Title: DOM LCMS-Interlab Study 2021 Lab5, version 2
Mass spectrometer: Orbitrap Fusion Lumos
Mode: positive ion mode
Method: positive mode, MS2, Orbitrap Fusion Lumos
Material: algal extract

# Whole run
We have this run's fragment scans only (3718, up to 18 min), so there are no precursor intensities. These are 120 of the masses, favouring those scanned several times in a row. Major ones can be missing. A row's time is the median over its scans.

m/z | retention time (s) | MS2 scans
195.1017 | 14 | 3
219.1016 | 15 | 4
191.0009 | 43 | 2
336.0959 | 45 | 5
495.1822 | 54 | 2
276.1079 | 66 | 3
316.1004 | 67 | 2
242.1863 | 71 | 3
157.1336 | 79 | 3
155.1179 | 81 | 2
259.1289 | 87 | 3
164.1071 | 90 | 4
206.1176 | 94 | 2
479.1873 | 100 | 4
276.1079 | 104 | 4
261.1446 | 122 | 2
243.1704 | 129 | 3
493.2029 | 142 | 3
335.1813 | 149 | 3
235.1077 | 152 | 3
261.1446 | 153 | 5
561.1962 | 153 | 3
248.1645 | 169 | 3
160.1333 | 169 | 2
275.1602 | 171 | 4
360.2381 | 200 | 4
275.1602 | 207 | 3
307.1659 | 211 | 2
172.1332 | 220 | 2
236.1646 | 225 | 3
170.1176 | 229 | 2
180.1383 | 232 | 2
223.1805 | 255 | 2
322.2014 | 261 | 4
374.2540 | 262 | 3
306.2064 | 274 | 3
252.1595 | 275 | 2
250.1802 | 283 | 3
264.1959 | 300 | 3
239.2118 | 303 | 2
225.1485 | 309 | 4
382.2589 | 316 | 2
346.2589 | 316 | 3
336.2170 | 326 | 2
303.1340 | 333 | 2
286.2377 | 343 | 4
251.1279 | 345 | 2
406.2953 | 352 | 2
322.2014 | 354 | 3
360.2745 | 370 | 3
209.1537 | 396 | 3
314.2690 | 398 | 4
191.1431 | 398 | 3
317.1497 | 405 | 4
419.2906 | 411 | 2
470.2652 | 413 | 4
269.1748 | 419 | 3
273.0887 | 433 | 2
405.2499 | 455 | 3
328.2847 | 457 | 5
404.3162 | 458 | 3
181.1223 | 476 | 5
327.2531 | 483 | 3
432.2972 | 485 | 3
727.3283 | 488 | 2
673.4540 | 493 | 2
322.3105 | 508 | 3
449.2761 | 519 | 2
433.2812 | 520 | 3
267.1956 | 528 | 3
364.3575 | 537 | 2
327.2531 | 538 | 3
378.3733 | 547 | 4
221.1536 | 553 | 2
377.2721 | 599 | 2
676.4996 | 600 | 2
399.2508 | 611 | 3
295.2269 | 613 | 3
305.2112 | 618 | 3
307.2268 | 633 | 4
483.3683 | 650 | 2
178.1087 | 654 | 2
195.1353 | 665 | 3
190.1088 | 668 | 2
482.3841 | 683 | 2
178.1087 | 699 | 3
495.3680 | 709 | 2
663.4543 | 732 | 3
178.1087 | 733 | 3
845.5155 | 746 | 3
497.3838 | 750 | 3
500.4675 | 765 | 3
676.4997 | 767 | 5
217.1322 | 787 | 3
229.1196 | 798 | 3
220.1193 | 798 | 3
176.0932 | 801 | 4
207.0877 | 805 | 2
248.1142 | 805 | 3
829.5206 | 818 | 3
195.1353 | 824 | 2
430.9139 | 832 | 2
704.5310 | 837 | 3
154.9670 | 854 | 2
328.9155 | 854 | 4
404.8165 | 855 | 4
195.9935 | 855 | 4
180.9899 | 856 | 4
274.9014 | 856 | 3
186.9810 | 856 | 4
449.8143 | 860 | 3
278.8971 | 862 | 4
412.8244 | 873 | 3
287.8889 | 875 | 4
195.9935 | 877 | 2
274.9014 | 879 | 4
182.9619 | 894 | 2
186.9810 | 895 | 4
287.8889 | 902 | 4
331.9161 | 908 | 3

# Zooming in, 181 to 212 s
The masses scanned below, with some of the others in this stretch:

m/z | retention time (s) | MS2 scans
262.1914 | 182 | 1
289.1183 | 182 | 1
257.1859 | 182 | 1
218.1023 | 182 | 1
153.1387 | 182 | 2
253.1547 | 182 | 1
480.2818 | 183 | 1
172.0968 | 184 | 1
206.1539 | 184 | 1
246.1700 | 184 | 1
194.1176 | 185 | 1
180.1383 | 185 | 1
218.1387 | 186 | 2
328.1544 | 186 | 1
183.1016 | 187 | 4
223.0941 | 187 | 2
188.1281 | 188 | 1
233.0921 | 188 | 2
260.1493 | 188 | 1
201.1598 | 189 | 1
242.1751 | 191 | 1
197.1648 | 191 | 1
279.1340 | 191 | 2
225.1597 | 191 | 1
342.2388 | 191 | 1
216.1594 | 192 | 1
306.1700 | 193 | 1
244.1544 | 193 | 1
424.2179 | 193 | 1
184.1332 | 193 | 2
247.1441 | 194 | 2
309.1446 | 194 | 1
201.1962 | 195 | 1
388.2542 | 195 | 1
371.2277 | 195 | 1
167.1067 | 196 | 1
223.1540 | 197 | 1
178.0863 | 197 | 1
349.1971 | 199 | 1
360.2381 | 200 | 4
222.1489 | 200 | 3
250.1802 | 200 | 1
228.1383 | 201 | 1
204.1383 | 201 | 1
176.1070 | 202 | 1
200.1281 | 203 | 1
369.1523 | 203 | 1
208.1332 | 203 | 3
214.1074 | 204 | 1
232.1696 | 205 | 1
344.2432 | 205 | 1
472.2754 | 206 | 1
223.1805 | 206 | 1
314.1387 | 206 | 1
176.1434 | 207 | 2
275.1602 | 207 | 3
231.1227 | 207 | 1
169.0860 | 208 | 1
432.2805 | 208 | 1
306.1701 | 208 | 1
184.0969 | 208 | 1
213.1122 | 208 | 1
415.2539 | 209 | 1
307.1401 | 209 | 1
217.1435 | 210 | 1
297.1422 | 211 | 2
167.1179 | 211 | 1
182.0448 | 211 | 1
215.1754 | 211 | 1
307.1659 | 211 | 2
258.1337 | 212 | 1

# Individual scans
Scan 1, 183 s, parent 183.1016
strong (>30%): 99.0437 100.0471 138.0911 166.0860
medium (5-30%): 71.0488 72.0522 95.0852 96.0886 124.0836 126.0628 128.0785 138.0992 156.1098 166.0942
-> Composition C10H15O3+; not identified further. Possibly formed in the source. Much of the strong signal is not assigned to this ion.

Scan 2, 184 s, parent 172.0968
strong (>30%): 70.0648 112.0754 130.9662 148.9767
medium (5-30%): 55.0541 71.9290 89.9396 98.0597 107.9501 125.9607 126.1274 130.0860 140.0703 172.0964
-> Ion C8H14NO3+, likely [M+H]+ of C8H13NO3; structure open.
Assigned peaks:
  55.0541 C4H7+
  70.0648 C4H8N+
  98.0597 C5H8NO+ (loss of C3H6O2)
  112.0754 C6H10NO+ (loss of C2H4O2)
  130.0860 C6H12NO2+ (loss of C2H2O)
  140.0703 C7H10NO2+ (loss of CH4O)
  172.0964 C8H14NO3+ precursor

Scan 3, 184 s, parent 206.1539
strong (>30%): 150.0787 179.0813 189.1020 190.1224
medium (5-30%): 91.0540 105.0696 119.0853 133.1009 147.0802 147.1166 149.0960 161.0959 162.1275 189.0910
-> Composition C13H20NO+; not identified further. This ion alone may not settle the call.
Assigned peaks:
  91.0540 C7H7+
  105.0696 C8H9+
  119.0853 C9H11+ (loss of C4H9NO)
  133.1009 C10H13+ (loss of C3H7NO)
  147.0802 C10H11O+ (loss of C3H9N)
  147.1166 C11H15+ (loss of C2H5NO)
  149.0960 C10H13O+ (loss of C3H7N)
  161.0959 C11H13O+ (loss of C2H7N)
  162.1275 C11H16N+ (loss of C2H4O)
  190.1224 C12H16NO+ (loss of CH4)

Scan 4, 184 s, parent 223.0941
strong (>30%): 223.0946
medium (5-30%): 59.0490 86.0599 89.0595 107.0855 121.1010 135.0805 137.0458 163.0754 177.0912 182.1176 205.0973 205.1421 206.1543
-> Fragments with one fitting formula: 137.0458 C5H5N4O+, 121.1010 C9H13+, 107.0855 C8H11+, 89.0595 C4H9O2+, 86.0599 C4H8NO+, 59.0490 C3H7O+.

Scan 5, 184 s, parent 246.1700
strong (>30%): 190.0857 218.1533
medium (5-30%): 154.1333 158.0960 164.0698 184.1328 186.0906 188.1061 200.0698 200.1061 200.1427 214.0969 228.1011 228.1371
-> Best ion formula, uncertain: C12H24NO4+. A better scan would help confirm this.

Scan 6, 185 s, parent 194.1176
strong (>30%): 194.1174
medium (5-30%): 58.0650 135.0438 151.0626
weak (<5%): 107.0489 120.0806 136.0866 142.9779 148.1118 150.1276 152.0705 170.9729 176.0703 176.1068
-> Ion C11H16NO2+, likely [M+H]+ of C11H15NO2; structure open.
Assigned peaks:
  58.0650 C3H8N+
  107.0489 C7H7O+ (loss of C4H9NO)
  120.0806 C8H10N+ (loss of C3H6O2)
  135.0438 C8H7O2+ (loss of C3H9N)
  148.1118 C10H14N+ (loss of CH2O2)
  150.1276 C10H16N+ (loss of CO2)
  151.0626 C8H9NO2+•
  152.0705 C8H10NO2+ (loss of C3H6)
  176.1068 C11H14NO+ (loss of H2O)
  194.1174 C11H16NO2+ precursor

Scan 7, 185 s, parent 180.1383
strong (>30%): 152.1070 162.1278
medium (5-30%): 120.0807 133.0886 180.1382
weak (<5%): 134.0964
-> Composition C11H18NO+; not identified further.
Assigned peaks:
  120.0807 C8H10N+ (loss of C3H8O)
  134.0964 C9H12N+ (loss of C2H6O)
  152.1070 C9H14NO+ (loss of C2H4)
  162.1278 C11H16N+ (loss of H2O)
  180.1382 C11H18NO+ precursor

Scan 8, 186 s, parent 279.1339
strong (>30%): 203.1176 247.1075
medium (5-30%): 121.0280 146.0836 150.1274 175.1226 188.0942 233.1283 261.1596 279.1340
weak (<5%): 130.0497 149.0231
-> Best ion formula, uncertain: C14H19N2O4+.
Assigned peaks:
  121.0280 C7H5O2+
  130.0497 C5H8NO3+
  149.0231 C8H5O3+
  150.1274 C10H16N+
  175.1226 C11H15N2+
  188.0942 C11H12N2O+•
  203.1176 C12H15N2O+ (loss of C2H4O3)
  233.1283 C13H17N2O2+ (loss of CH2O2)
  247.1075 C13H15N2O3+ (loss of CH4O)
  279.1340 C14H19N2O4+ precursor

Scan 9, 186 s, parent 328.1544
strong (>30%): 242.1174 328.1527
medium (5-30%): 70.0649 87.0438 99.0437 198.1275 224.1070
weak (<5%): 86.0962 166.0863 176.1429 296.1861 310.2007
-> Composition C19H22NO4+; not identified further.
Assigned peaks:
  70.0649 C4H8N+
  86.0962 C5H12N+
  87.0438 C4H7O2+
  99.0437 C5H7O2+
  166.0863 C9H12NO2+
  176.1429 C12H18N+
  198.1275 C14H16N+
  224.1070 C15H14NO+
  242.1174 C15H16NO2+ (loss of C4H6O2)
  328.1527 C19H22NO4+ precursor

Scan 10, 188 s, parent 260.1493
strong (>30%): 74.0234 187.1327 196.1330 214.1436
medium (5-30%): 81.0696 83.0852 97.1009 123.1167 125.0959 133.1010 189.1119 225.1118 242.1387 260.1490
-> Ion C12H22NO5+, likely [M+H]+ of C12H21NO5; structure open.
Assigned peaks:
  74.0234 C2H4NO2+
  81.0696 C6H9+
  83.0852 C6H11+
  97.1009 C7H13+
  123.1167 C9H15+
  125.0959 C8H13O+
  133.1010 C10H13+
  187.1327 C10H19O3+ (loss of C2H3NO2)
  189.1119 C9H17O4+ (loss of C3H5NO)
  196.1330 C11H18NO2+ (loss of CH2O2 + H2O)
  214.1436 C11H20NO3+ (loss of CH2O2)
  225.1118 C12H17O4+ (loss of H2O + NH3)
  242.1387 C12H20NO4+ (loss of H2O)
  260.1490 C12H22NO5+ precursor

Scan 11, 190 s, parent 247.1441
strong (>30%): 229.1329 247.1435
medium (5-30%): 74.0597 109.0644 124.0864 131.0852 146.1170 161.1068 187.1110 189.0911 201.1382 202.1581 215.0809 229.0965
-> Composition C14H19N2O2+; not identified further.
Assigned peaks:
  74.0597 C3H8NO+
  109.0644 C7H9O+
  131.0852 C10H11+
  161.1068 C10H13N2+ (loss of C4H6O2)
  187.1110 C13H15O+ (loss of CH4N2O)
  189.0911 C12H13O2+ (loss of C2H6N2)
  201.1382 C13H17N2+ (loss of CH2O2)
  229.1329 C14H17N2O+ (loss of H2O)
  247.1435 C14H19N2O2+ precursor

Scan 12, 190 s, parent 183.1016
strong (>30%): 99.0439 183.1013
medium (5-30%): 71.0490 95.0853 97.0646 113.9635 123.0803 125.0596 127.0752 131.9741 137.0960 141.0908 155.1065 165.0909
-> Composition C10H15O3+; not identified further. Possibly formed in the source.
Assigned peaks:
  71.0490 C4H7O+
  95.0853 C7H11+ (loss of C3H4O3)
  97.0646 C6H9O+ (loss of C4H6O2)
  99.0439 C5H7O2+ (loss of C5H8O)
  123.0803 C8H11O+ (loss of C2H4O2)
  125.0596 C7H9O2+ (loss of C3H6O)
  127.0752 C7H11O2+ (loss of C3H4O)
  137.0960 C9H13O+ (loss of CH2O2)
  141.0908 C8H13O2+ (loss of C2H2O)
  155.1065 C9H15O2+ (loss of CO)
  165.0909 C10H13O2+ (loss of H2O)
  183.1013 C10H15O3+ precursor

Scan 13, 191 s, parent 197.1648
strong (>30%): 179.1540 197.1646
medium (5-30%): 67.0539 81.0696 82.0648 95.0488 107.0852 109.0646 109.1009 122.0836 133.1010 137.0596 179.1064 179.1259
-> Best ion formula, uncertain: C11H21N2O+.
Assigned peaks:
  67.0539 C5H7+
  81.0696 C6H9+
  82.0648 C5H8N+
  95.0488 C6H7O+
  107.0852 C8H11+ (loss of C3H10N2O)
  109.0646 C7H9O+ (loss of C4H12N2)
  109.1009 C8H13+ (loss of C3H8N2O)
  122.0836 C7H10N2+•
  133.1010 C10H13+
  179.1540 C11H19N2+ (loss of H2O)
  197.1646 C11H21N2O+ precursor

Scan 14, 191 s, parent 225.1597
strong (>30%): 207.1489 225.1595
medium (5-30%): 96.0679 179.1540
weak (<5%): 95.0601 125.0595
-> Ion C12H21N2O2+, likely [M+H]+ of C12H20N2O2; structure open.
Assigned peaks:
  95.0601 C5H7N2+
  125.0595 C7H9O2+
  179.1540 C11H19N2+ (loss of CH2O2)
  207.1489 C12H19N2O+ (loss of H2O)
  225.1595 C12H21N2O2+ precursor
Possible structures for C12H20N2O2 [M+H]+ (probability):
  0.34 8-(1-methylimidazol-2-yl)octanoic acid, Cn1ccnc1CCCCCCCC(=O)O
  0.04 9-(1H-imidazol-2-yl)nonanoic acid, O=C(O)CCCCCCCCc1ncc[nH]1
  0.62 not listed

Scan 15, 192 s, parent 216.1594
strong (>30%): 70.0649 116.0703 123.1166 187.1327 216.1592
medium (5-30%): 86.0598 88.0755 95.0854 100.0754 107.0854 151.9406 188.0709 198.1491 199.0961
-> Ion C11H22NO3+, likely [M+H]+ of C11H21NO3; structure open.
Assigned peaks:
  70.0649 C4H8N+
  86.0598 C4H8NO+
  88.0755 C4H10NO+
  95.0854 C7H11+
  100.0754 C5H10NO+
  107.0854 C8H11+
  116.0703 C5H10NO2+
  123.1166 C9H15+ (loss of C2H7NO3)
  187.1327 C10H19O3+ (loss of CH3N)
  198.1491 C11H20NO2+ (loss of H2O)
  216.1592 C11H22NO3+ precursor

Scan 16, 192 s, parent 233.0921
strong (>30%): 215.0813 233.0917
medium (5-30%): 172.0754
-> Ion C12H13N2O3+, likely [M+H]+ of C12H12N2O3; structure open.
Assigned peaks:
  172.0754 C11H10NO+ (loss of CH3NO2)
  215.0813 C12H11N2O2+ (loss of H2O)
  233.0917 C12H13N2O3+ precursor
Possible structures for C12H12N2O3 [M+H]+ (probability):
  0.25 nalidixic acid, CCn1cc(C(=O)O)c(=O)c2ccc(C)nc21
  0.07 COc1ccc2nc3n(c(=O)c2c1)CCC3O
  0.68 not listed

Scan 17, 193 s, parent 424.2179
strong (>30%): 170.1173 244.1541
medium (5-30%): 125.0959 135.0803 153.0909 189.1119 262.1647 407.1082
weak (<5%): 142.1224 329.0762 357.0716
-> Ion C18H34NO10+, likely [M+H]+ of C18H33NO10; structure open. Class: Fatty Acyls.
Assigned peaks:
  125.0959 C8H13O+
  135.0803 C9H11O+
  142.1224 C8H16NO+
  153.0909 C9H13O2+
  170.1173 C9H16NO2+
  189.1119 C9H17O4+
  244.1541 C12H22NO4+
  262.1647 C12H24NO5+

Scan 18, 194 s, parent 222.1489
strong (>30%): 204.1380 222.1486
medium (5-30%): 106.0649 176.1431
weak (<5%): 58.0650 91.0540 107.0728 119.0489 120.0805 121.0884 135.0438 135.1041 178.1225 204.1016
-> Composition C13H20NO2+; not identified further.
Assigned peaks:
  58.0650 C3H8N+
  91.0540 C7H7+
  106.0649 C7H8N+
  107.0728 C7H9N+•
  119.0489 C8H7O+
  120.0805 C8H10N+
  135.0438 C8H7O2+ (loss of C5H13N)
  176.1431 C12H18N+ (loss of CH2O2)
  178.1225 C11H16NO+ (loss of C2H4O)
  204.1380 C13H18NO+ (loss of H2O)
  222.1486 C13H20NO2+ precursor

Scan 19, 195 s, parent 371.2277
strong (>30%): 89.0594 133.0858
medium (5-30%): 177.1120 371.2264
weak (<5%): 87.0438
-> [M+H]+ of C16H34O9: Octaethylene glycol, OCCOCCOCCOCCOCCOCCOCCOCCO. Class: Organooxygen compounds.
Assigned peaks:
  87.0438 C4H7O2+
  89.0594 C4H9O2+
  133.0858 C6H13O3+
  177.1120 C8H17O4+
  371.2264 C16H35O9+ precursor
Possible structures for C16H34O9 [M+H]+ (probability):
  0.92 Octaethylene glycol, OCCOCCOCCOCCOCCOCCOCCOCCO
  0.08 not listed

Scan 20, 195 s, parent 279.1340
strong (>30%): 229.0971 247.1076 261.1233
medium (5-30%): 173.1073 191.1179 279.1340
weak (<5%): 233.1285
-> Ion C14H19N2O4+, likely [M+H]+ of C14H18N2O4; structure open.
Assigned peaks:
  173.1073 C11H13N2+
  191.1179 C11H15N2O+ (loss of C3H4O3)
  229.0971 C13H13N2O2+
  233.1285 C13H17N2O2+ (loss of CH2O2)
  247.1076 C13H15N2O3+ (loss of CH4O)
  261.1233 C14H17N2O3+ (loss of H2O)
  279.1340 C14H19N2O4+ precursor
Possible structures for C14H18N2O4 [M+H]+ (probability):
  0.07 COC(CO)C1=C(N2CC2)C(=O)C(C)=C(N2CC2)C1=O
  0.04 COCCNC1=CC(=O)c2c(c(CO)c(C)n2C)C1=O
  0.89 not listed

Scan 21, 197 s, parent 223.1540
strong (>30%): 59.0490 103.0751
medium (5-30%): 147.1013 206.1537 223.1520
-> Ion C10H23O5+, likely [M+H]+ of C10H22O5; structure open. Class: Organooxygen compounds.
Assigned peaks:
  59.0490 C3H7O+
  103.0751 C5H11O2+
  147.1013 C7H15O3+ (loss of C3H8O2)
  223.1520 C10H23O5+ precursor
Possible structures for C10H22O5 [M+H]+ (probability):
  0.19 Tetraglyme, COCCOCCOCCOCCOC
  0.08 1-[2-[2-(2-methoxyethoxy)ethoxy]ethoxy]propan-2-ol, COCCOCCOCCOCC(C)O
  0.73 not listed

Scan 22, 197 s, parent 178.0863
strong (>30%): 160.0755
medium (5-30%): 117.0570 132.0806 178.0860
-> Ion C10H12NO2+, likely [M+H]+ of C10H11NO2; structure open.
Assigned peaks:
  117.0570 C8H7N+•
  132.0806 C9H10N+ (loss of CH2O2)
  160.0755 C10H10NO+ (loss of H2O)
  178.0860 C10H12NO2+ precursor

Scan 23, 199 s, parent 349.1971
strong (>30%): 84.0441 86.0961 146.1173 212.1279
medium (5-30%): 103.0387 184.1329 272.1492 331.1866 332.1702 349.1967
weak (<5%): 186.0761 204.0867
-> Ion C15H29N2O7+, likely [M+H]+ of C15H28N2O7; structure open. Class: Carboxylic acids and derivatives.
Assigned peaks:
  84.0441 C4H6NO+
  86.0961 C5H12N+
  103.0387 C4H7O3+
  146.1173 C7H16NO2+
  184.1329 C10H18NO2+
  186.0761 C8H12NO4+
  204.0867 C8H14NO5+
  212.1279 C11H18NO3+
  272.1492 C13H22NO5+ (loss of C2H7NO2)
  332.1702 C15H26NO7+ (loss of NH3)
  349.1967 C15H29N2O7+ precursor

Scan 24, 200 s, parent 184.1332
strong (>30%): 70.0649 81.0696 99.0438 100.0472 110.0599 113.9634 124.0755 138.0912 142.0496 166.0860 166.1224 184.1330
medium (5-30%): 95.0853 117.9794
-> Composition C10H18NO2+; not identified further.
Assigned peaks:
  70.0649 C4H8N+
  81.0696 C6H9+
  95.0853 C7H11+ (loss of C3H7NO2)
  99.0438 C5H7O2+ (loss of C5H11N)
  110.0599 C6H8NO+ (loss of C4H10O)
  124.0755 C7H10NO+ (loss of C3H8O)
  138.0912 C8H12NO+ (loss of C2H6O)
  166.1224 C10H16NO+ (loss of H2O)
  184.1330 C10H18NO2+ precursor

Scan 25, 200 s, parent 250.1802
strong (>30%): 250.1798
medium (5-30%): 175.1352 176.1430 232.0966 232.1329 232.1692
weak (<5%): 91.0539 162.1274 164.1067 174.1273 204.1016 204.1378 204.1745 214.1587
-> Composition C15H24NO2+; not identified further.
Assigned peaks:
  91.0539 C7H7+
  162.1274 C11H16N+ (loss of C4H8O2)
  164.1067 C10H14NO+ (loss of C5H10O)
  174.1273 C12H16N+ (loss of C3H8O2)
  175.1352 C12H17N+•
  176.1430 C12H18N+ (loss of C3H6O2)
  204.1378 C13H18NO+ (loss of C2H6O)
  204.1745 C14H22N+ (loss of CH2O2)
  214.1587 C15H20N+ (loss of 2 H2O)
  232.1692 C15H22NO+ (loss of H2O)
  250.1798 C15H24NO2+ precursor

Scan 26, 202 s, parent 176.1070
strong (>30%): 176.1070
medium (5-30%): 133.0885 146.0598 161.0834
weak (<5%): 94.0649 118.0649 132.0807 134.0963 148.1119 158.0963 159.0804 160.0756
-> Composition C11H14NO+; not identified further.
Assigned peaks:
  94.0649 C6H8N+ (loss of C5H6O)
  118.0649 C8H8N+ (loss of C3H6O)
  132.0807 C9H10N+ (loss of C2H4O)
  134.0963 C9H12N+ (loss of C2H2O)
  146.0598 C9H8NO+ (loss of C2H6)
  148.1119 C10H14N+ (loss of CO)
  158.0963 C11H12N+ (loss of H2O)
  159.0804 C11H11O+ (loss of NH3)
  160.0756 C10H10NO+ (loss of CH4)
  161.0834 C10H11NO+•
  176.1070 C11H14NO+ precursor

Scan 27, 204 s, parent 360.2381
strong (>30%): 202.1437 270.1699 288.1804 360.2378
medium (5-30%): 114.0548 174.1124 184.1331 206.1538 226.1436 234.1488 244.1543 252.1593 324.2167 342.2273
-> Ion C18H34NO6+, likely [M+H]+ of C18H33NO6; structure open.
Assigned peaks:
  114.0548 C5H8NO2+
  174.1124 C8H16NO3+
  184.1331 C10H18NO2+
  202.1437 C10H20NO3+
  226.1436 C12H20NO3+
  244.1543 C12H22NO4+
  270.1699 C14H24NO4+ (loss of C4H10O2)
  288.1804 C14H26NO5+ (loss of C4H8O)
  324.2167 C18H30NO4+ (loss of 2 H2O)
  342.2273 C18H32NO5+ (loss of H2O)
  360.2378 C18H34NO6+ precursor

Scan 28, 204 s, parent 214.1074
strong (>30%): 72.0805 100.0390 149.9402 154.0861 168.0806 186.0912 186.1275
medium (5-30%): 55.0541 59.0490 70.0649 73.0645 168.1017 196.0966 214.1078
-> Neutral losses: H2O to 196.0966, CH2O2 to 168.1017, C2H4O2 to 154.0861. Fragments with one fitting formula: 168.1017 C9H14NO2+, 154.0861 C8H12NO2+, 100.0390 C4H6NO2+, 73.0645 C4H9O+, 72.0805 C4H10N+, 70.0649 C4H8N+, 59.0490 C3H7O+, 55.0541 C4H7+.

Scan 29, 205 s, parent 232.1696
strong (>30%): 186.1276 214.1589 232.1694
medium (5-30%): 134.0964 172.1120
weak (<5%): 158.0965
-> Composition C15H22NO+; not identified further.
Assigned peaks:
  134.0964 C9H12N+ (loss of C6H10O)
  158.0965 C11H12N+ (loss of C4H10O)
  172.1120 C12H14N+ (loss of C3H8O)
  186.1276 C13H16N+ (loss of C2H6O)
  214.1589 C15H20N+ (loss of H2O)
  232.1694 C15H22NO+ precursor

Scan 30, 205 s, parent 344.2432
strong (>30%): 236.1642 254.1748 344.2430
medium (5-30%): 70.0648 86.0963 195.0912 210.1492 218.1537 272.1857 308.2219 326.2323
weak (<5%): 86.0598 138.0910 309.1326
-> Ion C18H34NO5+, likely [M+H]+ of C18H33NO5; structure open.
Assigned peaks:
  70.0648 C4H8N+
  86.0598 C4H8NO+
  86.0963 C5H12N+
  138.0910 C8H12NO+
  210.1492 C12H20NO2+
  254.1748 C14H24NO3+ (loss of C4H10O2)
  272.1857 C14H26NO4+ (loss of C4H8O)
  308.2219 C18H30NO3+ (loss of 2 H2O)
  326.2323 C18H32NO4+ (loss of H2O)
  344.2430 C18H34NO5+ precursor

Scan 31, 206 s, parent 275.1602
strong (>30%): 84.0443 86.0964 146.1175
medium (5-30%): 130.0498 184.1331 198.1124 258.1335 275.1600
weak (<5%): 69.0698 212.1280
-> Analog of gamma-Glutamylleucine (CC(C)CC(NC(=O)CCC(N)C(=O)O)C(=O)O); mass difference +14.0157, +CH2. Ion C12H23N2O5+, neutral C12H22N2O5. Suggests one more CH2 (methylated form or homolog).
Assigned peaks:
  84.0443 C4H6NO+
  86.0964 C5H12N+
  130.0498 C5H8NO3+
  146.1175 C7H16NO2+
  184.1331 C10H18NO2+ (loss of C2H5NO3)
  198.1124 C10H16NO3+ (loss of C2H7NO2)
  212.1280 C11H18NO3+ (loss of CH5NO2)
  258.1335 C12H20NO5+ (loss of NH3)
  275.1600 C12H23N2O5+ precursor

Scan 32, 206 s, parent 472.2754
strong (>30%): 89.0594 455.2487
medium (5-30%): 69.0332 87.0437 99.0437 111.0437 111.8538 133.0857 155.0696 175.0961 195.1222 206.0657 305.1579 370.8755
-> Ion C20H42NO11+, likely [M+NH4]+ of C20H38O11; structure open.
Assigned peaks:
  69.0332 C4H5O+
  87.0437 C4H7O2+
  89.0594 C4H9O2+
  99.0437 C5H7O2+
  111.0437 C6H7O2+
  133.0857 C6H13O3+
  155.0696 C8H11O3+
  175.0961 C8H15O4+
  195.1222 C8H19O5+
  206.0657 C7H12NO6+
  455.2487 C20H39O11+ (loss of NH3)
Possible structures for C20H38O11 [M+NH4]+ (probability):
  0.06 OCCOCCOCCOCCOC=COC=COCCOCCOCCOCCO (in silico)
  0.04 OCCOCCOCCOCCOC1COC2C(OCCOCCOCCO)COC12 (in silico)
  0.90 not listed

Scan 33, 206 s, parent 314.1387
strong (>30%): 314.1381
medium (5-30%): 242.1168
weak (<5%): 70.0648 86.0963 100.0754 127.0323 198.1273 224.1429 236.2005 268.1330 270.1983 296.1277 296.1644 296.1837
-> Ion C18H20NO4+, likely [M+H]+ of C18H19NO4; structure open.
Assigned peaks:
  70.0648 C4H8N+
  86.0963 C5H12N+
  100.0754 C5H10NO+
  198.1273 C14H16N+
  224.1429 C16H18N+ (loss of C2H2O4)
  242.1168 C15H16NO2+ (loss of C3H4O2)
  268.1330 C17H18NO2+ (loss of CH2O2)
  296.1277 C18H18NO3+ (loss of H2O)
  314.1381 C18H20NO4+ precursor

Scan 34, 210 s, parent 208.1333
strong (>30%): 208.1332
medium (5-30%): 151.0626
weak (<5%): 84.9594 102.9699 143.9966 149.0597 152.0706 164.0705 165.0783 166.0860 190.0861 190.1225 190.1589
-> Composition C12H18NO2+; not identified further.
Assigned peaks:
  149.0597 C9H9O2+ (loss of C3H9N)
  151.0626 C8H9NO2+•
  152.0706 C8H10NO2+ (loss of C4H8)
  164.0705 C9H10NO2+ (loss of C3H8)
  166.0860 C9H12NO2+ (loss of C3H6)
  190.1225 C12H16NO+ (loss of H2O)
  208.1332 C12H18NO2+ precursor

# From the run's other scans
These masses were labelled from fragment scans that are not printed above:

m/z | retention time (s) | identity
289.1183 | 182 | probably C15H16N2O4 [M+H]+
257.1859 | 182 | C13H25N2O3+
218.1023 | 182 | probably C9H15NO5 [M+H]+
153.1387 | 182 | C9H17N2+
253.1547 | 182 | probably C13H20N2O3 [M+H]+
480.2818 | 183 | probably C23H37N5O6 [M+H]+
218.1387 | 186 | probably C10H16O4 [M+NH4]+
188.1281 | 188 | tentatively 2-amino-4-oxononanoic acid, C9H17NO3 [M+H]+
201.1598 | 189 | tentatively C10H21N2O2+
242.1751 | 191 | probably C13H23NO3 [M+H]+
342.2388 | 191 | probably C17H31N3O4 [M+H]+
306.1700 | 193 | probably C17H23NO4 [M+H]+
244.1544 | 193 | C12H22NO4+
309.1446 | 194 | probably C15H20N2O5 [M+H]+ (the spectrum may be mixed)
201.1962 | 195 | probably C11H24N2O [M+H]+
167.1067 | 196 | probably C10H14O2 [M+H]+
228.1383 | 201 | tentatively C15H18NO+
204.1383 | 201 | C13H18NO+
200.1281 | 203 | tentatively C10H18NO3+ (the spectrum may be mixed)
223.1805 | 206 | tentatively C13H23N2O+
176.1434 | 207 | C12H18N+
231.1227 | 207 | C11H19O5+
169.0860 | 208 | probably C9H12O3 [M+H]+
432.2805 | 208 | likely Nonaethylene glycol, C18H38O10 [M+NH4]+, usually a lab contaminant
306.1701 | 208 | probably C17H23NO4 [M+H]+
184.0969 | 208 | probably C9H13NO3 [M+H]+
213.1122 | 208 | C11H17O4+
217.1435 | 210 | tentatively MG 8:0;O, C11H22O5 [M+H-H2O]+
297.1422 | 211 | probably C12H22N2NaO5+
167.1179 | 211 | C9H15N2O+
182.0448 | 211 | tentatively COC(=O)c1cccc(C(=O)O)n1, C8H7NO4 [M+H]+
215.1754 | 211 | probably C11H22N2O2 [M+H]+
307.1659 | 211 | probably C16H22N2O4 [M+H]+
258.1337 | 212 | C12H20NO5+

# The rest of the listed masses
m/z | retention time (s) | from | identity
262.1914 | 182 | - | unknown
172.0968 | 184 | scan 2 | probably C8H13NO3 [M+H]+
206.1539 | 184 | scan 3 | probably C13H20NO+
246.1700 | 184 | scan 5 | tentatively C12H24NO4+
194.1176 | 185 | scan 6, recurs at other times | probably C11H15NO2 [M+H]+ (perhaps background, or a peak's tail)
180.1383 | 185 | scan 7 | C11H18NO+
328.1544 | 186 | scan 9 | C19H22NO4+
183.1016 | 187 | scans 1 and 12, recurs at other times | probably C10H15O3+ (the spectrum may be mixed) (perhaps background, or a peak's tail)
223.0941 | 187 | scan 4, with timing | probably [M+Na]+ of the molecule that gives 218.1387 (C10H16O4)
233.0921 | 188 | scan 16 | probably C12H12N2O3 [M+H]+
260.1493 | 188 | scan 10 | probably C12H21NO5 [M+H]+
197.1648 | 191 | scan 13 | tentatively C11H21N2O+
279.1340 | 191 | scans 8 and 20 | probably C14H18N2O4 [M+H]+
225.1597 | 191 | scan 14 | probably C12H20N2O2 [M+H]+
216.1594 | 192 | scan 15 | probably C11H21NO3 [M+H]+
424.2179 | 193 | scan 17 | probably C18H33NO10 [M+H]+
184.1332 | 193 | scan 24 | C10H18NO2+
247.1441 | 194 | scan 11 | C14H19N2O2+
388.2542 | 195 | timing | probably [M+NH4]+ of the molecule that gives 371.2277 (Octaethylene glycol), usually a lab contaminant
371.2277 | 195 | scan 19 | Octaethylene glycol, C16H34O9 [M+H]+, usually a lab contaminant
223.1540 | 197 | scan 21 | probably C10H22O5 [M+H]+
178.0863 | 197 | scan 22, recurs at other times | probably C10H11NO2 [M+H]+ (perhaps background, or a peak's tail)
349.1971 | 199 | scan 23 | probably C15H28N2O7 [M+H]+
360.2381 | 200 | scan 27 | probably C18H33NO6 [M+H]+
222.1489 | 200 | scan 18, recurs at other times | C13H20NO2+ (perhaps background, or a peak's tail)
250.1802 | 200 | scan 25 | C15H24NO2+
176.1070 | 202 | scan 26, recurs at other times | C11H14NO+ (perhaps background, or a peak's tail)
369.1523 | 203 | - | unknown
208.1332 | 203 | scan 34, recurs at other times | C12H18NO2+ (perhaps background, or a peak's tail)
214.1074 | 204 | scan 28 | unknown
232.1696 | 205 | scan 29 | C15H22NO+
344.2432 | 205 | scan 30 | probably C18H33NO5 [M+H]+
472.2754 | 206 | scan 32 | probably C20H38O11 [M+NH4]+
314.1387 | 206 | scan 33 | probably C18H19NO4 [M+H]+
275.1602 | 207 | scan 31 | C12H23N2O5+
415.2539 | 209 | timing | probably [M+H]+ of the molecule that gives 432.2805 (likely Nonaethylene glycol), usually a lab contaminant
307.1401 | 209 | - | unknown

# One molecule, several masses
- At 186 s, 2 masses probably come from one molecule, C10H16O4: 218.1387 [M+NH4]+ and 223.0941 [M+Na]+.
- At 195 s, 2 masses probably come from one molecule, Octaethylene glycol (C16H34O9), usually a lab contaminant: 371.2277 [M+H]+ and 388.2542 [M+NH4]+.
- At 208 s, 2 masses probably come from one molecule, likely Nonaethylene glycol (C18H38O10), usually a lab contaminant: 432.2805 [M+NH4]+ and 415.2539 [M+H]+.